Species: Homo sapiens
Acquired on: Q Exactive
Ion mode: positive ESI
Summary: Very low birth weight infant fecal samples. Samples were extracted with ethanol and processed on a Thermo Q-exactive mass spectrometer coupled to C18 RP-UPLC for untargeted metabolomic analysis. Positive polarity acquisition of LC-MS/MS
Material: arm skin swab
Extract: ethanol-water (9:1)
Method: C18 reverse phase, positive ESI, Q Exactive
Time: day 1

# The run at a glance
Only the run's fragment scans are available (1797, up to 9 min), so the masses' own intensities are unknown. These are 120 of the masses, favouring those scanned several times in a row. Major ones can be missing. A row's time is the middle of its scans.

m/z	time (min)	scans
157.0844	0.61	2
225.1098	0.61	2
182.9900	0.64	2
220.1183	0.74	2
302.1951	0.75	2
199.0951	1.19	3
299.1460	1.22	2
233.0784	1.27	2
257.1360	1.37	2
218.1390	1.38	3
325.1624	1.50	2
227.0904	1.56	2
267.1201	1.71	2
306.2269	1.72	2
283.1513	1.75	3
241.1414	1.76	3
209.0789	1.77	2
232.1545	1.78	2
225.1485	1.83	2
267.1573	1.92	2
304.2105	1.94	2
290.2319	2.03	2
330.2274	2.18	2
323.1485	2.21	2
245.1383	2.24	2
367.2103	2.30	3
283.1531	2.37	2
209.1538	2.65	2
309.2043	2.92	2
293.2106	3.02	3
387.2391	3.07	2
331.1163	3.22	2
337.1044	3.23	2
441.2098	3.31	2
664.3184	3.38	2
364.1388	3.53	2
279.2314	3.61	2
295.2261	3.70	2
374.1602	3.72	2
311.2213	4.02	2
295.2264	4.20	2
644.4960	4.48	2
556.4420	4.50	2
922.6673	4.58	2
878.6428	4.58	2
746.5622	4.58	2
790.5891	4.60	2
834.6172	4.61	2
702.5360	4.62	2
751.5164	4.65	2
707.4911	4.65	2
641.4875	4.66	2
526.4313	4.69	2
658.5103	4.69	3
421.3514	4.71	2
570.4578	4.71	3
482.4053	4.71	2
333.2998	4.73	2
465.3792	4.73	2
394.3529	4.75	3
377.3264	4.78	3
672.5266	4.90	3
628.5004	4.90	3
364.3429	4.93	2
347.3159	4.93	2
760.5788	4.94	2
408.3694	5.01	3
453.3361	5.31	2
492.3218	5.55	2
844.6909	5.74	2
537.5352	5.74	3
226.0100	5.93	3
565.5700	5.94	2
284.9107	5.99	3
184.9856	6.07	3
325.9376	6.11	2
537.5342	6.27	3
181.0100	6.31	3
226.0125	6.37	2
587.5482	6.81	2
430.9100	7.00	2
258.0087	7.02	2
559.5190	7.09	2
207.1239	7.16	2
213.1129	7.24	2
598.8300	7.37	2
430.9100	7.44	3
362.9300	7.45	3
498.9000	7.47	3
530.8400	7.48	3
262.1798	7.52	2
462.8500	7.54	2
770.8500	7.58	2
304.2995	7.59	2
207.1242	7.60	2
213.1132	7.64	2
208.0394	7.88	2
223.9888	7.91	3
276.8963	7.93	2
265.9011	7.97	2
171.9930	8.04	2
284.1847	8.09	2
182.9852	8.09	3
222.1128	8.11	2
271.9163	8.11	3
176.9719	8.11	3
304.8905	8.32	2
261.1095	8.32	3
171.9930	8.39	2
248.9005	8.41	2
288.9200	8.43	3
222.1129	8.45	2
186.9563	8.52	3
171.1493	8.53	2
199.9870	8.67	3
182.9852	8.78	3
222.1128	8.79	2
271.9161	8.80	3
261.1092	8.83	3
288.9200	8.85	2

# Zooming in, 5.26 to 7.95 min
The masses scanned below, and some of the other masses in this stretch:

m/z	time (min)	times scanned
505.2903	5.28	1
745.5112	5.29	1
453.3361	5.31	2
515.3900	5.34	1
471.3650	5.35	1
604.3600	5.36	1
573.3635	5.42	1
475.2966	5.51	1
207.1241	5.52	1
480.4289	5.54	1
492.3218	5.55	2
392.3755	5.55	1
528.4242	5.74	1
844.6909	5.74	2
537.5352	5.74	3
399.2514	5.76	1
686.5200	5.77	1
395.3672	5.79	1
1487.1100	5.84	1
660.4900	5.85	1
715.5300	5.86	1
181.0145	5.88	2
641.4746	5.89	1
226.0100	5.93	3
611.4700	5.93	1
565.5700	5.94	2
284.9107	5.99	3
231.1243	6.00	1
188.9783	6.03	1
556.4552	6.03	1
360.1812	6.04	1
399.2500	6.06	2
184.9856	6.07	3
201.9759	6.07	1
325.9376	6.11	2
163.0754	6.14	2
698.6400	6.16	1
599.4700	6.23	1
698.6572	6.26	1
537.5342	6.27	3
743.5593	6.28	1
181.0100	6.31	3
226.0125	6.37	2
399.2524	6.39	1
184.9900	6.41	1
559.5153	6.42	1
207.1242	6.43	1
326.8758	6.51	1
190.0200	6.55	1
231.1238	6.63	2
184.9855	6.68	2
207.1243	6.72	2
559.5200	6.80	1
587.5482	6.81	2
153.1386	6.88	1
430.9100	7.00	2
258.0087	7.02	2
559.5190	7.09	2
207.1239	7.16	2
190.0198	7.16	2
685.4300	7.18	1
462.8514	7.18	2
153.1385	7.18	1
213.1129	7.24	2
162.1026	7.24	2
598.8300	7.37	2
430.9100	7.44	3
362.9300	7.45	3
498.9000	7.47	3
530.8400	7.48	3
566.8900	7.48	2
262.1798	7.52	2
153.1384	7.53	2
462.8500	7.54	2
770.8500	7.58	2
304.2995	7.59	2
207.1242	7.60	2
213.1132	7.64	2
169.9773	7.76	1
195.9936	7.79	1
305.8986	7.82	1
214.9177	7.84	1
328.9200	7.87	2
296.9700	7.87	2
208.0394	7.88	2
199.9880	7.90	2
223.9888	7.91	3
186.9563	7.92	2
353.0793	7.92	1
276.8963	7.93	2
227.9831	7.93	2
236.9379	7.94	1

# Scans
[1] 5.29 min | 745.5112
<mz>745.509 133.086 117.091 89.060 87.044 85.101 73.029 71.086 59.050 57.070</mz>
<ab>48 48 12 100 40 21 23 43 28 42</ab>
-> Tentative composition C38H74NaO12+. This ion alone may not settle the call.
Annotated peaks:
- 57.070 C4H9+
- 59.050 C3H7O+
- 71.086 C5H11+
- 73.029 C3H5O2+
- 85.101 C6H13+
- 87.044 C4H7O2+
- 89.060 C4H9O2+
- 117.091 C6H13O2+
- 133.086 C6H13O3+
- 745.509 C38H74NaO12+ (precursor)

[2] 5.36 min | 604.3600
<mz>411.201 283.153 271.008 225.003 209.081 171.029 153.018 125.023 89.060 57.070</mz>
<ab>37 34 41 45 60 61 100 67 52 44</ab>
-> Small ions: 89.060 C4H9O2+, 57.070 C4H9+. Often a marker: 89.060 (polyethylene glycol unit); isomers are possible. Candidate ion formulas, none certain: C30H55NO9P+ 0.33. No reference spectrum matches.

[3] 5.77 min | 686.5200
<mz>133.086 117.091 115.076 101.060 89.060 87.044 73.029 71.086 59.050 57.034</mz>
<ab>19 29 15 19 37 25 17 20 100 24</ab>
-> Tentative composition C38H72NO9+.
Annotated peaks:
- 57.034 C3H5O+
- 59.050 C3H7O+
- 71.086 C5H11+
- 73.029 C3H5O2+
- 87.044 C4H7O2+
- 101.060 C5H9O2+
- 115.076 C6H11O2+
- 117.091 C6H13O2+

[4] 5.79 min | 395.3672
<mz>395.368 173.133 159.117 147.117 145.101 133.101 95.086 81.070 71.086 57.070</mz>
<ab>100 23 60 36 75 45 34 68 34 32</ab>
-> Ion C29H47+, likely [M+H-2H2O]+ of C29H50O2; structure open. Class: Steroids and steroid derivatives.
Annotated peaks:
- 57.070 C4H9+
- 71.086 C5H11+
- 81.070 C6H9+
- 95.086 C7H11+
- 133.101 C10H13+
- 145.101 C11H13+
- 147.117 C11H15+
- 159.117 C12H15+
- 173.133 C13H17+
- 395.368 C29H47+ (precursor)

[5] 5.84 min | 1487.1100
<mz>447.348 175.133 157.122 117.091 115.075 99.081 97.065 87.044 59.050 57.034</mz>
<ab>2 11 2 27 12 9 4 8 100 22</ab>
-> Small ions: 87.044 C4H7O2+, 59.050 C3H7O+, 57.034 C3H5O+. No formula scored well. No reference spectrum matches.

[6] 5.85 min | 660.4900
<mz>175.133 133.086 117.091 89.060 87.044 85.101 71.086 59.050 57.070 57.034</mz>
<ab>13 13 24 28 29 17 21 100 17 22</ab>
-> Ion C32H70NO12+, likely [M+NH4]+ of C32H66O12; structure open. Class: Organooxygen compounds.
Structure candidates for C32H66O12 [M+NH4]+, most likely first:
- CCOCC(O)COC(C)COC(C)COC(C)COC(C)COC(C)COC(C)COC(C)COC(C)COC(C)CO (9%)
- CC(CO)OCC(C)OCC(C)OCC(C)OCC(C)OCC(C)OCC(C)OCC(C)OCC(C)OCC(C)OCCO (in silico) (4%)
- other (87%)
Annotated peaks:
- 57.034 C3H5O+
- 57.070 C4H9+
- 59.050 C3H7O+
- 71.086 C5H11+
- 85.101 C6H13+
- 87.044 C4H7O2+
- 89.060 C4H9O2+
- 117.091 C6H13O2+
- 133.086 C6H13O3+
- 175.133 C9H19O3+

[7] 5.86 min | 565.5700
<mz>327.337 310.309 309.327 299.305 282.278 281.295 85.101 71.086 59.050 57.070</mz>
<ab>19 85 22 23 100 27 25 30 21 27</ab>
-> [M+H]+ of C36H72N2O2; a weak lead is N-[2-(hexadecanoylamino)ethyl]octadecanamide, CCCCCCCCCCCCCCCCCC(=O)NCCNC(=O)CCCCCCCCCCCCCCC or something close to it. A better scan would help confirm this.
Annotated peaks:
- 57.070 C4H9+
- 59.050 C3H7O+
- 71.086 C5H11+
- 85.101 C6H13+
- 281.295 C18H37N2+
- 282.278 C18H36NO+
- 299.305 C18H39N2O+
- 309.327 C20H41N2+
- 310.309 C20H40NO+
- 327.337 C20H43N2O+

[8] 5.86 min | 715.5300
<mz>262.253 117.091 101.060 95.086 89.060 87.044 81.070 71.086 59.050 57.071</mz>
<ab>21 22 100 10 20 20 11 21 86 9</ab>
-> Small ions: 101.060 C5H9O2+, 95.086 C7H11+, 89.060 C4H9O2+, 87.044 C4H7O2+, 81.070 C6H9+, 71.086 C5H11+, 59.050 C3H7O+, 57.071 C4H9+. Often a marker: 89.060 (polyethylene glycol unit); isomers are possible. Candidate ion formulas, none certain: C39H75N2O7S+ 0.11. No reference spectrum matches.

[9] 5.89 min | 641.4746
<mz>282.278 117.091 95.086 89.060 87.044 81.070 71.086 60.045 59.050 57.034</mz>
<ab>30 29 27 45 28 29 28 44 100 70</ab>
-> Tentative composition C38H66NaO6+. This ion alone may not settle the call.
Annotated peaks:
- 57.034 C3H5O+
- 59.050 C3H7O+
- 71.086 C5H11+
- 81.070 C6H9+
- 87.044 C4H7O2+
- 95.086 C7H11+
- 117.091 C6H13O2+

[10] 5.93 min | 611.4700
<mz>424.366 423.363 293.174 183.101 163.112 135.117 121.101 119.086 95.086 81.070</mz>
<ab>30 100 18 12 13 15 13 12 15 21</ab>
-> Small ions: 135.117 C10H15+, 121.101 C9H13+, 119.086 C9H11+, 95.086 C7H11+, 81.070 C6H9+. No formula scored well. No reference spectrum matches.

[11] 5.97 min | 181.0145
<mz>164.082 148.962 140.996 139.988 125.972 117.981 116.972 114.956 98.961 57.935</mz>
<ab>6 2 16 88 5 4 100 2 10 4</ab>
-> Reads as inorganic or metal-containing ion.

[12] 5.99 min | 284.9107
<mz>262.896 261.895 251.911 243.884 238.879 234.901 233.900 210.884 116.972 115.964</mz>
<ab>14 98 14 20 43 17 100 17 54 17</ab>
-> Reads as inorganic or metal-containing ion.

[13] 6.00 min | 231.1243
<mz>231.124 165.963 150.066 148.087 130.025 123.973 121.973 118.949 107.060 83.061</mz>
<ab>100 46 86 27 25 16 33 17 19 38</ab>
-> Composition C12H15N4O+; not identified further. A better scan would help confirm this.

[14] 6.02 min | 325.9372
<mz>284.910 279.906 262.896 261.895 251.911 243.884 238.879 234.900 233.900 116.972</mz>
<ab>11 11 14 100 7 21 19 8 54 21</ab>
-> Reads as inorganic or metal-containing ion.

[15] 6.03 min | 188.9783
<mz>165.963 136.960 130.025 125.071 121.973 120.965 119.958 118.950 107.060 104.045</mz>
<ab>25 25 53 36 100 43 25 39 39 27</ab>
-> Reads as inorganic or metal-containing ion. A better scan would help confirm this.

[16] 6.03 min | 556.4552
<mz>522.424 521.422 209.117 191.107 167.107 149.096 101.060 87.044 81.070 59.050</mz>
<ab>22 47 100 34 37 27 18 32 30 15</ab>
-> Ion C32H62NO6+, likely [M+NH4]+ of C32H58O6; structure open.
Annotated peaks:
- 59.050 C3H7O+
- 81.070 C6H9+
- 87.044 C4H7O2+
- 101.060 C5H9O2+
- 149.096 C10H13O+
- 167.107 C10H15O2+
- 191.107 C12H15O2+
- 209.117 C12H17O3+
- 521.422 C32H57O5+ (loss of H2O + NH3)

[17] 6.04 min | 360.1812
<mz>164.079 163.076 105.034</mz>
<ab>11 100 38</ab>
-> [M+NH4]+ of C20H22O5; best candidate, uncertain: Di(propylene glycol) dibenzoate, CC(COCC(C)OC(=O)c1ccccc1)OC(=O)c1ccccc1. Class: Benzene and substituted derivatives.
Structure candidates for C20H22O5 [M+NH4]+, most likely first:
- Di(propylene glycol) dibenzoate, CC(COCC(C)OC(=O)c1ccccc1)OC(=O)c1ccccc1 (63%)
- 2-(2-benzoyloxypropoxy)propyl benzoate, CC(COC(=O)c1ccccc1)OCC(C)OC(=O)c1ccccc1 (14%)
- 2-(1-benzoyloxypropan-2-yloxy)propyl benzoate, CC(COC(=O)c1ccccc1)OC(C)COC(=O)c1ccccc1 (6%)
- 3-(3-benzoyloxypropoxy)propyl benzoate, O=C(OCCCOCCCOC(=O)c1ccccc1)c1ccccc1 (4%)
- other (13%)
Annotated peaks:
- 105.034 C7H5O+
- 163.076 C10H11O2+ (loss of C10H15NO3)

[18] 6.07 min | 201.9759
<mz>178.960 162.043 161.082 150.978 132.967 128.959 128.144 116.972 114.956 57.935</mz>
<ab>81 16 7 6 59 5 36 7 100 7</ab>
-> Reads as inorganic or metal-containing ion.

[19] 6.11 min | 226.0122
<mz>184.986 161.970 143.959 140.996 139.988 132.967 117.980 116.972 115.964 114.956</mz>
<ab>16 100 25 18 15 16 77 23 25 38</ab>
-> Reads as inorganic or metal-containing ion.

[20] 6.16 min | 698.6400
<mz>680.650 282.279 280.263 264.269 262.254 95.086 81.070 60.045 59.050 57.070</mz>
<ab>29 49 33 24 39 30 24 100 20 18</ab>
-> Small ions: 95.086 C7H11+, 81.070 C6H9+, 60.045 C2H6NO+, 59.050 C3H7O+, 57.070 C4H9+. Candidate ion formulas, none certain: C41H84N3O5+ 0.20. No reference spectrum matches.

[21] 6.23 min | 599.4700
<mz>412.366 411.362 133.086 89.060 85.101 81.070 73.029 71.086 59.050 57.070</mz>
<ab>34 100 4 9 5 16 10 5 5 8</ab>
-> Ion C38H63O5+, likely [M+H]+ of C38H62O5; structure open. Class: Steroids and steroid derivatives.
Structure candidates for C38H62O5 [M+H]+, most likely first:
- CCC(CCC(C)C1CCC2C3C(=O)C=C4CC(OC(=O)CCCCCCCC(=O)O)CCC4(C)C3CCC12C)C(C)C (in silico) (13%)
- CCCCCCCCCCCCC=CC12C(=O)OC3(C)OC4(C)OC(=O)C(=CC1CCCCCCCCCCCC)C4C32 (6%)
- other (81%)
Annotated peaks:
- 57.070 C4H9+
- 59.050 C3H7O+
- 71.086 C5H11+
- 73.029 C3H5O2+
- 81.070 C6H9+
- 85.101 C6H13+
- 411.362 C29H47O+ (loss of C9H16O4)

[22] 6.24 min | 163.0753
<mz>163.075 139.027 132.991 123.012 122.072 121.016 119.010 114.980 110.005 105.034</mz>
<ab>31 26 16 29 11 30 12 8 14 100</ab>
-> Composition C10H11O2+; not identified further.

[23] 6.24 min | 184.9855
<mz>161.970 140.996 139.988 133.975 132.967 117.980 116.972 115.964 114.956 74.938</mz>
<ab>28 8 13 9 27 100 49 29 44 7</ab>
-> Reads as inorganic or metal-containing ion.

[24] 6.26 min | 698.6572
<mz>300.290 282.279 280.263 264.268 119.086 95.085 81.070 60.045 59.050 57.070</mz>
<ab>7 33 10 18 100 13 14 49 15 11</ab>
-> A weak lead: Cer 43:1;O4, C43H85NO5, [M+H]+. The selected precursor is its M+2 isotope peak.

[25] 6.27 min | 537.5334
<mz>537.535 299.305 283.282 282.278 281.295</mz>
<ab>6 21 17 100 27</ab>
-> [M+H]+ of C34H68N2O2; a weak lead is N-[2-(hexadecanoylamino)ethyl]hexadecanamide, CCCCCCCCCCCCCCCC(=O)NCCNC(=O)CCCCCCCCCCCCCCC or something close to it. Class: Fatty Acyls.
Annotated peaks:
- 281.295 C18H37N2+
- 282.278 C18H36NO+
- 299.305 C18H39N2O+
- 537.535 C34H69N2O2+ (precursor)

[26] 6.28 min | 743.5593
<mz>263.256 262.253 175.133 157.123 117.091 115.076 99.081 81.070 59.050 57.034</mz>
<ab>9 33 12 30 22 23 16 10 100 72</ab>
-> Small ions: 157.123 C9H17O2+, 115.076 C6H11O2+, 99.081 C6H11O+, 81.070 C6H9+, 59.050 C3H7O+, 57.034 C3H5O+. No formula scored well. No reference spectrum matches.

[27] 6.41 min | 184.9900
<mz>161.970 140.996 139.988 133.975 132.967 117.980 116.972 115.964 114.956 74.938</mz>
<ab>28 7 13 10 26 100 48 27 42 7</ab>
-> Reads as inorganic or metal-containing ion.

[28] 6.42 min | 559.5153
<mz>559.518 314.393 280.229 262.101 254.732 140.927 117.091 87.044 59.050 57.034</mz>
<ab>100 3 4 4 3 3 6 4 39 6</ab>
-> [M+Na]+ of C34H68N2O2; a weak lead is N-[2-(hexadecanoylamino)ethyl]hexadecanamide, CCCCCCCCCCCCCCCC(=O)NCCNC(=O)CCCCCCCCCCCCCCC or something close to it. Class: Fatty Acyls. This ion alone may not settle the call.
Annotated peaks:
- 57.034 C3H5O+
- 59.050 C3H7O+
- 87.044 C4H7O2+
- 117.091 C6H13O2+
- 280.229 C17H30NO2+
- 559.518 C34H68N2NaO2+ (precursor)

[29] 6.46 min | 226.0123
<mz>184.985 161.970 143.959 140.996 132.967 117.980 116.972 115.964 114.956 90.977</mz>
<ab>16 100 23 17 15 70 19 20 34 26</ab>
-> Reads as inorganic or metal-containing ion.

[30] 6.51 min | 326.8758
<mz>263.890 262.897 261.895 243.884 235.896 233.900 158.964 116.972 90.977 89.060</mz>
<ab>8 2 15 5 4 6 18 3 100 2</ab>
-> Reads as inorganic or metal-containing ion.

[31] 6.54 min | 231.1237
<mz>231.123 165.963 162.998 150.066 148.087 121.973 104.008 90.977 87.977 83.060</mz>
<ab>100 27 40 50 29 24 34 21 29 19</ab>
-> Tentative composition C12H15N4O+. This ion alone may not settle the call.

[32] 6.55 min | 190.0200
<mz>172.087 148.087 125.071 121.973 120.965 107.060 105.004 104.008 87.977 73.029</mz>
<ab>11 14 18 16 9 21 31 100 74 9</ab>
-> No formula scored well. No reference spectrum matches.

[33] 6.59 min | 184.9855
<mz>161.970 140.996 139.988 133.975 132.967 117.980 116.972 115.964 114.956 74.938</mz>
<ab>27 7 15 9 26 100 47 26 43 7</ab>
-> Reads as inorganic or metal-containing ion.

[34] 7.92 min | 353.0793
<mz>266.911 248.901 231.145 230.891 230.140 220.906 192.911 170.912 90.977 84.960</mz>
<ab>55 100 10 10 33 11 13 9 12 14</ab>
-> Tentative composition C18H18KO5+. This ion alone may not settle the call. Some main peaks are unassigned, so the spectrum may be mixed.

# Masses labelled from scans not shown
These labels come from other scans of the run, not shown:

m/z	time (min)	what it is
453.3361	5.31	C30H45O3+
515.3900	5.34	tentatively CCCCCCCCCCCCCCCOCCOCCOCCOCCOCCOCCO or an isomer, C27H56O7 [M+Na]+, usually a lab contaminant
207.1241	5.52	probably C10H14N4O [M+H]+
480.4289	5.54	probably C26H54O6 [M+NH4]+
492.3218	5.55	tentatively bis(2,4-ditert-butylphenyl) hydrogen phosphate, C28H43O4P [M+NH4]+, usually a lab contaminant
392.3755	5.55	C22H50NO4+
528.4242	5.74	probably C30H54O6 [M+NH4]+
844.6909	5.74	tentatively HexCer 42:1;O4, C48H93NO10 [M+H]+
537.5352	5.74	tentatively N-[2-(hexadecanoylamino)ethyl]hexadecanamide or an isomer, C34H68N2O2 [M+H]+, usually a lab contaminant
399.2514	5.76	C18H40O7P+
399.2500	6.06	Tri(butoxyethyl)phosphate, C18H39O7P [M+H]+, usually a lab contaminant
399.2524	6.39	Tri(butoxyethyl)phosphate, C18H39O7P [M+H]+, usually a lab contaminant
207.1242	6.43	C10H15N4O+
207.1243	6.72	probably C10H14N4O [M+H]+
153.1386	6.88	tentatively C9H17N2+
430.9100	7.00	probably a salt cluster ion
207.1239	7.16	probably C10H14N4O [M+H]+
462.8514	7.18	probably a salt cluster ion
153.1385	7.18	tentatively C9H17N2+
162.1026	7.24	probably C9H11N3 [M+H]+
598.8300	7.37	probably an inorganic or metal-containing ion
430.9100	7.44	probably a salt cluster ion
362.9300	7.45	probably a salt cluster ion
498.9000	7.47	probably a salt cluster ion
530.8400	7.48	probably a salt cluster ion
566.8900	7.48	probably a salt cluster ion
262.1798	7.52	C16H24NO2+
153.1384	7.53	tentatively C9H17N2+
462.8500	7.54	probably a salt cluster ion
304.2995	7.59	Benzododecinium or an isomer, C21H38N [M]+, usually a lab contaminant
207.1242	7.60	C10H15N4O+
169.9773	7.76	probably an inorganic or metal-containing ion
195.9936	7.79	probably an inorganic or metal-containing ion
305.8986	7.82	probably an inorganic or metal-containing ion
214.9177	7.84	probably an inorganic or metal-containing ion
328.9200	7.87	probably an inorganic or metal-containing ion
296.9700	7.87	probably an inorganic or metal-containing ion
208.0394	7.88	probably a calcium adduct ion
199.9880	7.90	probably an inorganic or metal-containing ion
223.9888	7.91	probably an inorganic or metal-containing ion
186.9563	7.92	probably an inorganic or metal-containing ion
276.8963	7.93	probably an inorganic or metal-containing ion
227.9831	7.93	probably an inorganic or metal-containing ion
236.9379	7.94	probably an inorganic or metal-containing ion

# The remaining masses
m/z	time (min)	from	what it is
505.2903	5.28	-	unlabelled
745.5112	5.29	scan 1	tentatively C38H74NaO12+
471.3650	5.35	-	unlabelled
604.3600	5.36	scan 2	unlabelled
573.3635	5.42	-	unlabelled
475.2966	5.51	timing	probably [M+H]+ of the molecule that gives 492.3218 (C28H43O4P), usually a lab contaminant
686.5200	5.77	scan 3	tentatively C38H72NO9+
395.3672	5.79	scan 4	probably C29H50O2 [M+H-2H2O]+
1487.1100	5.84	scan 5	unlabelled
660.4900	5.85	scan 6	probably C32H66O12 [M+NH4]+
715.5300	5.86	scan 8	unlabelled
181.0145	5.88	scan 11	probably an inorganic or metal-containing ion
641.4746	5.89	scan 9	tentatively C38H66NaO6+
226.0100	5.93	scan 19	probably an inorganic or metal-containing ion
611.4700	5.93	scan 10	unlabelled
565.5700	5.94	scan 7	tentatively N-[2-(hexadecanoylamino)ethyl]octadecanamide or an isomer, C36H72N2O2 [M+H]+, usually a lab contaminant
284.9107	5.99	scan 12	probably an inorganic or metal-containing ion
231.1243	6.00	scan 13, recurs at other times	probably C12H15N4O+ (perhaps background, or a peak's tail)
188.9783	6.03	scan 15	probably an inorganic or metal-containing ion
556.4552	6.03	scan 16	probably C32H58O6 [M+NH4]+
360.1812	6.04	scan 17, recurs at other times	tentatively Di(propylene glycol) dibenzoate, C20H22O5 [M+NH4]+, usually a lab contaminant (perhaps background, or a peak's tail)
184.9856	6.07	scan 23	probably an inorganic or metal-containing ion
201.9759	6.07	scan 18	probably an inorganic or metal-containing ion
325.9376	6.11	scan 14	probably an inorganic or metal-containing ion
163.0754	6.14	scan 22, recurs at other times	probably C10H11O2+ (perhaps background, or a peak's tail)
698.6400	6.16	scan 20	unlabelled
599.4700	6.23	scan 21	probably C38H62O5 [M+H]+
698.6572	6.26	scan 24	perhaps an isotope peak of C43H86NO5+
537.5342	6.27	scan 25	tentatively N-[2-(hexadecanoylamino)ethyl]hexadecanamide or an isomer, C34H68N2O2 [M+H]+, usually a lab contaminant
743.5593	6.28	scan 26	unlabelled
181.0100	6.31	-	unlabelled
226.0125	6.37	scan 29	probably an inorganic or metal-containing ion
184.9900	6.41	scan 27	probably an inorganic or metal-containing ion
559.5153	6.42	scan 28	tentatively N-[2-(hexadecanoylamino)ethyl]hexadecanamide or an isomer, C34H68N2O2 [M+Na]+, usually a lab contaminant
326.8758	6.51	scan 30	probably an inorganic or metal-containing ion
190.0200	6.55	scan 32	unlabelled
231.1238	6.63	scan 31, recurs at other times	tentatively C12H15N4O+ (perhaps background, or a peak's tail)
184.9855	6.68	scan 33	probably an inorganic or metal-containing ion
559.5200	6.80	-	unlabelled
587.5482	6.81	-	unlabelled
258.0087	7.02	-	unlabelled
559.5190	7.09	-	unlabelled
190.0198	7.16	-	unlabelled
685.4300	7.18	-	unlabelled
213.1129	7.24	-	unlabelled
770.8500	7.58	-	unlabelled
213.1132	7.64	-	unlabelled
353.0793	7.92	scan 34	tentatively C18H18KO5+ (the spectrum may be mixed)

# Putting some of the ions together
- At 5.55 min, 2 masses probably come from one molecule, tentatively bis(2,4-ditert-butylphenyl) hydrogen phosphate (C28H43O4P), usually a lab contaminant: 492.3218 [M+NH4]+ and 475.2966 [M+H]+.